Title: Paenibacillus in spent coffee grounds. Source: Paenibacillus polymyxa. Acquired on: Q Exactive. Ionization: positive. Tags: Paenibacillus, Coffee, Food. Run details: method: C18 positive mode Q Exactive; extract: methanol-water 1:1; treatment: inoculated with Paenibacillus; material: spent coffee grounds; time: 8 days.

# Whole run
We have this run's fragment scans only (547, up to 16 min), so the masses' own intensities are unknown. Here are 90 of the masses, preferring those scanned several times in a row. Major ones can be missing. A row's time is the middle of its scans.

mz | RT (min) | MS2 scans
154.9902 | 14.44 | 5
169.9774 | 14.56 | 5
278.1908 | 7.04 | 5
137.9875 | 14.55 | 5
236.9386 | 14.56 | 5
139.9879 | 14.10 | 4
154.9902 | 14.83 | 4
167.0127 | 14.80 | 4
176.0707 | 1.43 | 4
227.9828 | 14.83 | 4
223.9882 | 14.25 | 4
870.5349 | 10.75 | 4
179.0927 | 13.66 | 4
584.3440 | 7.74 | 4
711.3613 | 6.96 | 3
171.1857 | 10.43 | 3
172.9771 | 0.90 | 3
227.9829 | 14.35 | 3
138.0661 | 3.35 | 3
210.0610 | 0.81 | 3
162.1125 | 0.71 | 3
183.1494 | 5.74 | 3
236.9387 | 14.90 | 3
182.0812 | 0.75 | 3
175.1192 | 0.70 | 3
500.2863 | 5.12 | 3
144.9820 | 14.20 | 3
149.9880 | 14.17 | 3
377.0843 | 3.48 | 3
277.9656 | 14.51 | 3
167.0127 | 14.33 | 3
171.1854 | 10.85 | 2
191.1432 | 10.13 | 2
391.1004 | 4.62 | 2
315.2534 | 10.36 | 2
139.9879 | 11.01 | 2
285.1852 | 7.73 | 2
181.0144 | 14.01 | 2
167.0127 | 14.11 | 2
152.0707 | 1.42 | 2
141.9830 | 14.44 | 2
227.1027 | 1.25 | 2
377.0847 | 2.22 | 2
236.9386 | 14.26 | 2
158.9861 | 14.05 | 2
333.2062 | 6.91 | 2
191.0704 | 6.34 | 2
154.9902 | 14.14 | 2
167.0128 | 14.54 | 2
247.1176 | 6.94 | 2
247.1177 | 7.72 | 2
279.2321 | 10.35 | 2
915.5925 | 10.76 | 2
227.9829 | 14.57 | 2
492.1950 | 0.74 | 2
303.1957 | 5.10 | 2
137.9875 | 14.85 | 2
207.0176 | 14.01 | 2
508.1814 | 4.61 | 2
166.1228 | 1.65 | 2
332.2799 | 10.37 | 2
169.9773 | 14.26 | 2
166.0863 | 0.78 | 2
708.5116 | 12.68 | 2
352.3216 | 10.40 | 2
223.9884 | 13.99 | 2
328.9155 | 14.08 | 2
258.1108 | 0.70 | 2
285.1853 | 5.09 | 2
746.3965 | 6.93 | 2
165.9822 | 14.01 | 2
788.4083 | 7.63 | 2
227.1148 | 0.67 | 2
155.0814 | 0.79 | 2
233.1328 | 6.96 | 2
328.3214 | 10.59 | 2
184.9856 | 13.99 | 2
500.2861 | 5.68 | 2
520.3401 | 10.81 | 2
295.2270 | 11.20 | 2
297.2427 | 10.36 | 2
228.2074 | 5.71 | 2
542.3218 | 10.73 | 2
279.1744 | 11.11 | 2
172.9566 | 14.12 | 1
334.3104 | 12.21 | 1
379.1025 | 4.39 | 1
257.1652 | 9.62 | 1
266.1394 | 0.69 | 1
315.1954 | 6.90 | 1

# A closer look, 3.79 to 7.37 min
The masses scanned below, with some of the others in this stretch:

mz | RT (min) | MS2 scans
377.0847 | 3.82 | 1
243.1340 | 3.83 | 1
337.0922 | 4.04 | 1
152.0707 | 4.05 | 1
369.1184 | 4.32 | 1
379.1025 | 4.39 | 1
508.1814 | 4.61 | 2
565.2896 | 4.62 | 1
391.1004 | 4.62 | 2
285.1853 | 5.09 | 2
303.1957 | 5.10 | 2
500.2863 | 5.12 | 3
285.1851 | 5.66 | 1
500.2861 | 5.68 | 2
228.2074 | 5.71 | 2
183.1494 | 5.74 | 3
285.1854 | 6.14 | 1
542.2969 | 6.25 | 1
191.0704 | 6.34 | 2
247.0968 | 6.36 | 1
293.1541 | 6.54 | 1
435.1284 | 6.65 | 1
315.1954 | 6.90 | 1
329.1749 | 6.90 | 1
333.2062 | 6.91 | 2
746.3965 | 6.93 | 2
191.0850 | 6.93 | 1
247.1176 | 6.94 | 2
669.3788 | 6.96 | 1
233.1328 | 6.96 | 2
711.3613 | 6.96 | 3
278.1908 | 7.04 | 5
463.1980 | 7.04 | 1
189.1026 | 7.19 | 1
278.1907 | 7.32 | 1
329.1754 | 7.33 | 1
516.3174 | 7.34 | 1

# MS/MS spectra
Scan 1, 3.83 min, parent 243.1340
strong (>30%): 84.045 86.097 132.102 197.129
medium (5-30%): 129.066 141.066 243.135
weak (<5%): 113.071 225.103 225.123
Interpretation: Likely formula C11H18N2O4 ([M+H]+, ion C11H19N2O4+). (p = 0.83). Class: Carboxylic acids and derivatives.
Candidates for C11H18N2O4 [M+H]+, with the chance of each:
  3-(5-butan-2-yl-3,6-dioxopiperazin-2-yl)propanoic acid, CCC(C)C1NC(=O)C(CCC(=O)O)NC1=O (7%)
  PyroglutamylIsoleucine, CCC(C)C(NC(=O)C1CCC(=O)N1)C(=O)O (6%)
  Pyroglutamylleucine, CC(C)CC(NC(=O)C1CCC(=O)N1)C(=O)O (5%)
  something else (82%)
Annotated peaks:
  84.045 = C4H6NO+
  86.097 = C5H12N+
  129.066 = C5H9N2O2+
  132.102 = C6H14NO2+
  141.066 = C6H9N2O2+
  197.129 = C10H17N2O2+ loss of CH2O2
  243.135 = C11H19N2O4+ precursor

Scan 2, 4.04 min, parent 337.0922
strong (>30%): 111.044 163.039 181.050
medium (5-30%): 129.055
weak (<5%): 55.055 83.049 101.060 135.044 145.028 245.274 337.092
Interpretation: The ion is C16H17O8+. (p = 1.00).
Annotated peaks:
  83.049 = C5H7O+
  111.044 = C6H7O2+
  129.055 = C6H9O3+
  163.039 = C9H7O3+
  181.050 = C9H9O4+
  337.092 = C16H17O8+ precursor

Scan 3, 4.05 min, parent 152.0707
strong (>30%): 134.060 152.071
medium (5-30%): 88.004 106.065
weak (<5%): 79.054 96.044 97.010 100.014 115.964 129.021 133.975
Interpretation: Likely formula C8H9NO2 ([M+H]+, ion C8H10NO2+). (p = 0.81).
Annotated peaks:
  79.054 = C6H7+ loss of C2H3NO2
  106.065 = C7H8N+ loss of CH2O2
  134.060 = C8H8NO+ loss of H2O
  152.071 = C8H10NO2+ precursor

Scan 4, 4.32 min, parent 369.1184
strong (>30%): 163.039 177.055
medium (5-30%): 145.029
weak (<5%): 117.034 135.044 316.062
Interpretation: The ion is C17H21O9+. (p = 1.00).
Annotated peaks:
  145.029 = C9H5O2+
  163.039 = C9H7O3+
  177.055 = C10H9O3+

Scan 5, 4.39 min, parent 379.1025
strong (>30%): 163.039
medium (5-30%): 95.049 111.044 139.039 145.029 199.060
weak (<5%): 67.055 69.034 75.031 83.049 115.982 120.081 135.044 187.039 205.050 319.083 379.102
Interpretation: The ion is C18H19O9+. (p = 0.99).
Candidates for C18H20O10 [M+H-H2O]+, with the chance of each:
  CC(=O)OC1CC(O)(C(=O)O)CC(OC(=O)C=Cc2ccc(O)c(O)c2)C1O (23%)
  CC(=O)OC1C(O)CC(O)(C(=O)O)CC1OC(=O)C=Cc1ccc(O)c(O)c1 (20%)
  something else (57%)
Annotated peaks:
  83.049 = C5H7O+
  95.049 = C6H7O+
  111.044 = C6H7O2+
  139.039 = C7H7O3+
  145.029 = C9H5O2+
  163.039 = C9H7O3+
  187.039 = C11H7O3+
  199.060 = C9H11O5+
  379.102 = C18H19O9+ precursor

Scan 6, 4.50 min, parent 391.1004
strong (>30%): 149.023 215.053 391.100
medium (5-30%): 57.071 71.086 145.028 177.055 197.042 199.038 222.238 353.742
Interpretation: Tentative: 3-O-Feruloylquinic acid (C17H20O9, [M+Na]+), COc1cc(C=CC(=O)OC2CC(O)(C(=O)O)CC(O)C2O)ccc1O, or a close isomer. Belongs to Organic oxygen compounds / Organooxygen compounds.
Annotated peaks:
  57.071 = C4H9+
  71.086 = C5H11+
  145.028 = C9H5O2+
  149.023 = C8H5O3+
  177.055 = C10H9O3+
  197.042 = C7H10NaO5+
  199.038 = C10H8NaO3+
  215.053 = C7H12NaO6+
  391.100 = C17H20NaO9+ precursor

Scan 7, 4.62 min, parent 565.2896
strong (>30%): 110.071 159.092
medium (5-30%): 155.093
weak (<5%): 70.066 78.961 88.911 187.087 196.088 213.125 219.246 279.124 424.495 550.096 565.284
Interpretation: The ion is C28H37N8O5+. (p = 0.95).
Annotated peaks:
  110.071 = C5H8N3+
  155.093 = C6H11N4O+
  159.092 = C10H11N2+
  565.284 = C28H37N8O5+ precursor

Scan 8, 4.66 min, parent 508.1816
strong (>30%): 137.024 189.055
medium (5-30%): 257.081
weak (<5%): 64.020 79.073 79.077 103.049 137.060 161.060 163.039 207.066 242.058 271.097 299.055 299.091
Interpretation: Ion formula probably C24H30NO11+. This ion alone may not settle the call. (p = 0.53).
Annotated peaks:
  137.024 = C7H5O3+
  189.055 = C11H9O3+
  207.066 = C11H11O4+
  257.081 = C15H13O4+

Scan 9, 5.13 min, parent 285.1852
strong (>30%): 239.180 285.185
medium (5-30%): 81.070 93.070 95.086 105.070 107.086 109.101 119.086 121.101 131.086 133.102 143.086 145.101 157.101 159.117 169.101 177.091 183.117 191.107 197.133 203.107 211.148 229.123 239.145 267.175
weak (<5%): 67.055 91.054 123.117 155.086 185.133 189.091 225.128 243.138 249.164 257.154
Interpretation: The ion is C19H25O2+. (p = 1.00).
Annotated peaks:
  67.055 = C5H7+
  81.070 = C6H9+
  91.054 = C7H7+
  93.070 = C7H9+
  95.086 = C7H11+
  105.070 = C8H9+
  107.086 = C8H11+
  109.101 = C8H13+
  119.086 = C9H11+
  121.101 = C9H13+
  123.117 = C9H15+
  131.086 = C10H11+
  133.102 = C10H13+
  143.086 = C11H11+
  145.101 = C11H13+
  155.086 = C12H11+
  157.101 = C12H13+
  159.117 = C12H15+
  169.101 = C13H13+
  177.091 = C11H13O2+
  183.117 = C14H15+
  185.133 = C14H17+
  189.091 = C12H13O2+ loss of C7H12
  191.107 = C12H15O2+ loss of C7H10
  197.133 = C15H17+ loss of C4H8O2
  203.107 = C13H15O2+ loss of C6H10
  211.148 = C16H19+ loss of C3H6O2
  225.128 = C16H17O+ loss of C3H8O
  229.123 = C15H17O2+ loss of C4H8
  239.180 = C18H23+ loss of CH2O2
  243.138 = C16H19O2+ loss of C3H6
  249.164 = C19H21+ loss of 2 H2O
  257.154 = C17H21O2+ loss of C2H4
  267.175 = C19H23O+ loss of H2O
  285.185 = C19H25O2+ precursor

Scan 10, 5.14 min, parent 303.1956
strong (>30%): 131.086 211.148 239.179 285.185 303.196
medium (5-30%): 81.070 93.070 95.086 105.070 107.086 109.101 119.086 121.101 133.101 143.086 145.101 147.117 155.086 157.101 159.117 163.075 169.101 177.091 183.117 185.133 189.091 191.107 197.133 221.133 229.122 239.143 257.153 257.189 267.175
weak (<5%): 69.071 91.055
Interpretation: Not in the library, but it fragments like parthenolide (C=C1C(=O)OC2C1CCC(C)=CCCC1(C)OC21) offset by +54.0470 = +C4H6. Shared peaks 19, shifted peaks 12. Ion C19H27O3+, neutral C19H26O3. The link is tentative.
Annotated peaks:
  69.071 = C5H9+
  81.070 = C6H9+
  91.055 = C7H7+
  93.070 = C7H9+
  95.086 = C7H11+
  105.070 = C8H9+
  107.086 = C8H11+
  109.101 = C8H13+
  119.086 = C9H11+
  121.101 = C9H13+
  131.086 = C10H11+
  133.101 = C10H13+
  143.086 = C11H11+
  145.101 = C11H13+
  147.117 = C11H15+
  157.101 = C12H13+
  159.117 = C12H15+
  183.117 = C14H15+
  185.133 = C14H17+
  189.091 = C12H13O2+
  191.107 = C12H15O2+
  197.133 = C15H17+
  211.148 = C16H19+ loss of C3H8O3
  229.122 = C15H17O2+ loss of C4H10O
  239.179 = C18H23+ loss of CH2O2 + H2O
  257.153 = C17H21O2+ loss of C2H6O
  267.175 = C19H23O+ loss of 2 H2O
  285.185 = C19H25O2+ loss of H2O
  303.196 = C19H27O3+ precursor

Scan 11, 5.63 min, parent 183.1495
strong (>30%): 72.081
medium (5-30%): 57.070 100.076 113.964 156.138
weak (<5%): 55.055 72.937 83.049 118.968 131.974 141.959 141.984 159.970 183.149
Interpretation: The ion is C10H19N2O+. (p = 1.00).
Annotated peaks:
  57.070 = C4H9+
  72.081 = C4H10N+
  100.076 = C5H10NO+ loss of C5H9N
  156.138 = C9H18NO+ loss of HCN
  183.149 = C10H19N2O+ precursor

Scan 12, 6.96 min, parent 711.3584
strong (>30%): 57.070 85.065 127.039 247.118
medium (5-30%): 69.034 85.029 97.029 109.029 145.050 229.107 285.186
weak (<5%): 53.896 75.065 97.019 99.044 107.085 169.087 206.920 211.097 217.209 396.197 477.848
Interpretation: The ion is C36H55O14+. (p = 0.99). Class: Prenol lipids.
Annotated peaks:
  57.070 = C4H9+
  69.034 = C4H5O+
  85.029 = C4H5O2+
  85.065 = C5H9O+
  97.029 = C5H5O2+
  109.029 = C6H5O2+
  127.039 = C6H7O3+
  145.050 = C6H9O4+
  169.087 = C9H13O3+
  211.097 = C11H15O4+
  229.107 = C11H17O5+
  247.118 = C11H19O6+
  285.186 = C19H25O2+

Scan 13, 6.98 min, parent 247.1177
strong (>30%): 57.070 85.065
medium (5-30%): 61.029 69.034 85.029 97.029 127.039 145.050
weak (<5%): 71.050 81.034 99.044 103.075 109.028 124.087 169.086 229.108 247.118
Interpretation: The ion is C11H19O6+. (p = 1.00).
Annotated peaks:
  57.070 = C4H9+
  61.029 = C2H5O2+
  69.034 = C4H5O+
  85.029 = C4H5O2+
  85.065 = C5H9O+
  97.029 = C5H5O2+
  109.028 = C6H5O2+
  127.039 = C6H7O3+
  145.050 = C6H9O4+
  229.108 = C11H17O5+ loss of H2O
  247.118 = C11H19O6+ precursor

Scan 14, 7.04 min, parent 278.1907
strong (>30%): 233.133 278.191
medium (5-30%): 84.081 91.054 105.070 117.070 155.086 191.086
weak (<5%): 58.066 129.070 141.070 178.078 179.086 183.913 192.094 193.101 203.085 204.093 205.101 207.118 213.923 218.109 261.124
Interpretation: Putatively Amitriptyline (C20H23N, [M+H]+): C1(=CCCN(C)C)c2ccccc2CCc2ccccc21.
Annotated peaks:
  58.066 = C3H8N+ dimethyliminium
  84.081 = C5H10N+
  91.054 = C7H7+ benzyl/tropylium
  105.070 = C8H9+
  117.070 = C9H9+
  129.070 = C10H9+
  141.070 = C11H9+
  155.086 = C12H11+
  179.086 = C14H11+ loss of C6H13N
  191.086 = C15H11+ loss of C5H13N
  193.101 = C15H13+ loss of C5H11N
  205.101 = C16H13+ (piece *C=C1c2ccccc2CCc2ccccc21)
  207.118 = C16H15+ (piece *C=C1c2ccccc2CCc2ccccc21)
  218.109 = C17H14+•
  233.133 = C18H17+ loss of C2H7N
  278.191 = C20H24N+ precursor

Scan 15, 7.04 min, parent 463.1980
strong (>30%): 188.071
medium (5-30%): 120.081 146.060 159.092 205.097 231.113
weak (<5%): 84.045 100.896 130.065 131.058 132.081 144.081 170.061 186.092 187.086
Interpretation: The ion is C25H27N4O5+. (p = 0.96). Class: Carboxylic acids and derivatives.
Annotated peaks:
  120.081 = C8H10N+
  146.060 = C9H8NO+
  159.092 = C10H11N2+
  188.071 = C11H10NO2+
  205.097 = C11H13N2O2+
  231.113 = C13H15N2O2+

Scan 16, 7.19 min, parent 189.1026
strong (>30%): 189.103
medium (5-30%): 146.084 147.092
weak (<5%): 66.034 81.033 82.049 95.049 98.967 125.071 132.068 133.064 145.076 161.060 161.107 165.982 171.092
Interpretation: The ion is C11H13N2O+. (p = 0.99).
Annotated peaks:
  66.034 = C4H4N+
  81.033 = C5H5O+
  125.071 = C6H9N2O+ loss of C5H4
  133.064 = C9H9O+ loss of C2H4N2
  145.076 = C9H9N2+ loss of C2H4O
  146.084 = C9H10N2+•
  147.092 = C9H11N2+ loss of C2H2O
  161.107 = C10H13N2+ loss of CO
  171.092 = C11H11N2+ loss of H2O
  189.103 = C11H13N2O+ precursor

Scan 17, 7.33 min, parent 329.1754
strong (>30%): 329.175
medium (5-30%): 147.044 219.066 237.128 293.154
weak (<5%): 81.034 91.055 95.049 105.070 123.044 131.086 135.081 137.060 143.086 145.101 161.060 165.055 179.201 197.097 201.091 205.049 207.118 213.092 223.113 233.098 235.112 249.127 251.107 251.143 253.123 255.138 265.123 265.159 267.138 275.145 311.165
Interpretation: The ion is C20H25O4+. (p = 0.98).
Annotated peaks:
  81.034 = C5H5O+
  91.055 = C7H7+
  95.049 = C6H7O+
  105.070 = C8H9+
  123.044 = C7H7O2+
  131.086 = C10H11+
  135.081 = C9H11O+
  137.060 = C8H9O2+
  143.086 = C11H11+
  145.101 = C11H13+
  147.044 = C9H7O2+
  161.060 = C10H9O2+
  165.055 = C9H9O3+
  197.097 = C14H13O+
  201.091 = C13H13O2+
  205.049 = C11H9O4+
  207.118 = C16H15+
  213.092 = C14H13O2+
  219.066 = C12H11O4+
  223.113 = C16H15O+
  235.112 = C17H15O+
  237.128 = C17H17O+ loss of C3H8O3
  249.127 = C18H17O+
  251.107 = C17H15O2+
  251.143 = C18H19O+ loss of C2H6O3
  253.123 = C17H17O2+ loss of C3H8O2
  255.138 = C17H19O2+ loss of C3H6O2
  265.123 = C18H17O2+
  265.159 = C19H21O+ loss of CH2O2 + H2O
  267.138 = C18H19O2+ loss of C2H6O2
  293.154 = C20H21O2+ loss of 2 H2O
  311.165 = C20H23O3+ loss of H2O
  329.175 = C20H25O4+ precursor

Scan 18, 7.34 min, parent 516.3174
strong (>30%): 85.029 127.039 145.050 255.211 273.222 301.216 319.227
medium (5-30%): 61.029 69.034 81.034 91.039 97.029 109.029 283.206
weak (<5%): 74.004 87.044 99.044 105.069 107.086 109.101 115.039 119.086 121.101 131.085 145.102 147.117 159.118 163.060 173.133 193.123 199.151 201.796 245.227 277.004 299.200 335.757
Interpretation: Likely formula C26H42O9 ([M+NH4]+, ion C26H46NO9+). (p = 0.95).
Annotated peaks:
  61.029 = C2H5O2+
  69.034 = C4H5O+
  81.034 = C5H5O+
  85.029 = C4H5O2+
  91.039 = C3H7O3+
  97.029 = C5H5O2+
  99.044 = C5H7O2+
  107.086 = C8H11+
  109.029 = C6H5O2+
  109.101 = C8H13+
  127.039 = C6H7O3+
  145.050 = C6H9O4+
  147.117 = C11H15+
  163.060 = C6H11O5+
  255.211 = C19H27+
  273.222 = C19H29O+
  283.206 = C20H27O+
  319.227 = C20H31O3+

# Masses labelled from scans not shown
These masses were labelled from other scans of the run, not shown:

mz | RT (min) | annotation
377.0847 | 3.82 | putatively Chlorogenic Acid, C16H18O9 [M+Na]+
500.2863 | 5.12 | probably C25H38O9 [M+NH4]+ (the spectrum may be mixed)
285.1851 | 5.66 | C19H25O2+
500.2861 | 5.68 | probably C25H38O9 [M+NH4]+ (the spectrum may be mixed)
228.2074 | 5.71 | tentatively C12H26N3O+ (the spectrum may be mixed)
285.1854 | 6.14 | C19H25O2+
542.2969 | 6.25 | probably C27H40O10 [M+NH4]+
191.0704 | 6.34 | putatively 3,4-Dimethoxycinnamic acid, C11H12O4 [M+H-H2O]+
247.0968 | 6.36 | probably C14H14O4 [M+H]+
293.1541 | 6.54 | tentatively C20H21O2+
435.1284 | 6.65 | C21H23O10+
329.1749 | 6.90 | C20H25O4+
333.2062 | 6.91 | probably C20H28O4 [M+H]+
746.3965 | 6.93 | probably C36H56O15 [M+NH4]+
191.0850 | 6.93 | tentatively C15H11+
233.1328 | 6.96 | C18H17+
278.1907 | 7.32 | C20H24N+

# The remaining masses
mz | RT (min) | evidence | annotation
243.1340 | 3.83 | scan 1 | probably C11H18N2O4 [M+H]+
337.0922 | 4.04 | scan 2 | C16H17O8+
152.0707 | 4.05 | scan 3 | probably C8H9NO2 [M+H]+
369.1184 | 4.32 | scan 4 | C17H21O9+
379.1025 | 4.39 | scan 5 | C18H19O9+
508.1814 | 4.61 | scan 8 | tentatively C24H30NO11+
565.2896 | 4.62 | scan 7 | C28H37N8O5+
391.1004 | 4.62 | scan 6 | tentatively 3-O-Feruloylquinic acid or an isomer, C17H20O9 [M+Na]+
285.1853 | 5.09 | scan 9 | C19H25O2+
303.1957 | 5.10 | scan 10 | C19H27O3+
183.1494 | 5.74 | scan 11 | C10H19N2O+
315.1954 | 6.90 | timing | probably [M+H-H2O]+ of the molecule that gives 333.2062 (C20H28O4)
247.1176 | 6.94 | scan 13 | C11H19O6+
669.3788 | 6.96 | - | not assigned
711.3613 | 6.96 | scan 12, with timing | probably [M+H-H2O]+ of the molecule that gives 746.3965 (C36H56O15)
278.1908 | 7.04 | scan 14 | putatively Amitriptyline, C20H23N [M+H]+
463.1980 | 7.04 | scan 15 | C25H27N4O5+
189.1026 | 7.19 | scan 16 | C11H13N2O+
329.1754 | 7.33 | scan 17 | C20H25O4+
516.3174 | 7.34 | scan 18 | probably C26H42O9 [M+NH4]+

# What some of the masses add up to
- At 6.91 min, 2 masses probably come from one molecule, C20H28O4: 333.2062 [M+H]+ and 315.1954 [M+H-H2O]+.
- At 6.93 min, 2 masses probably come from one molecule, C36H56O15: 746.3965 [M+NH4]+ and 711.3613 [M+H-H2O]+.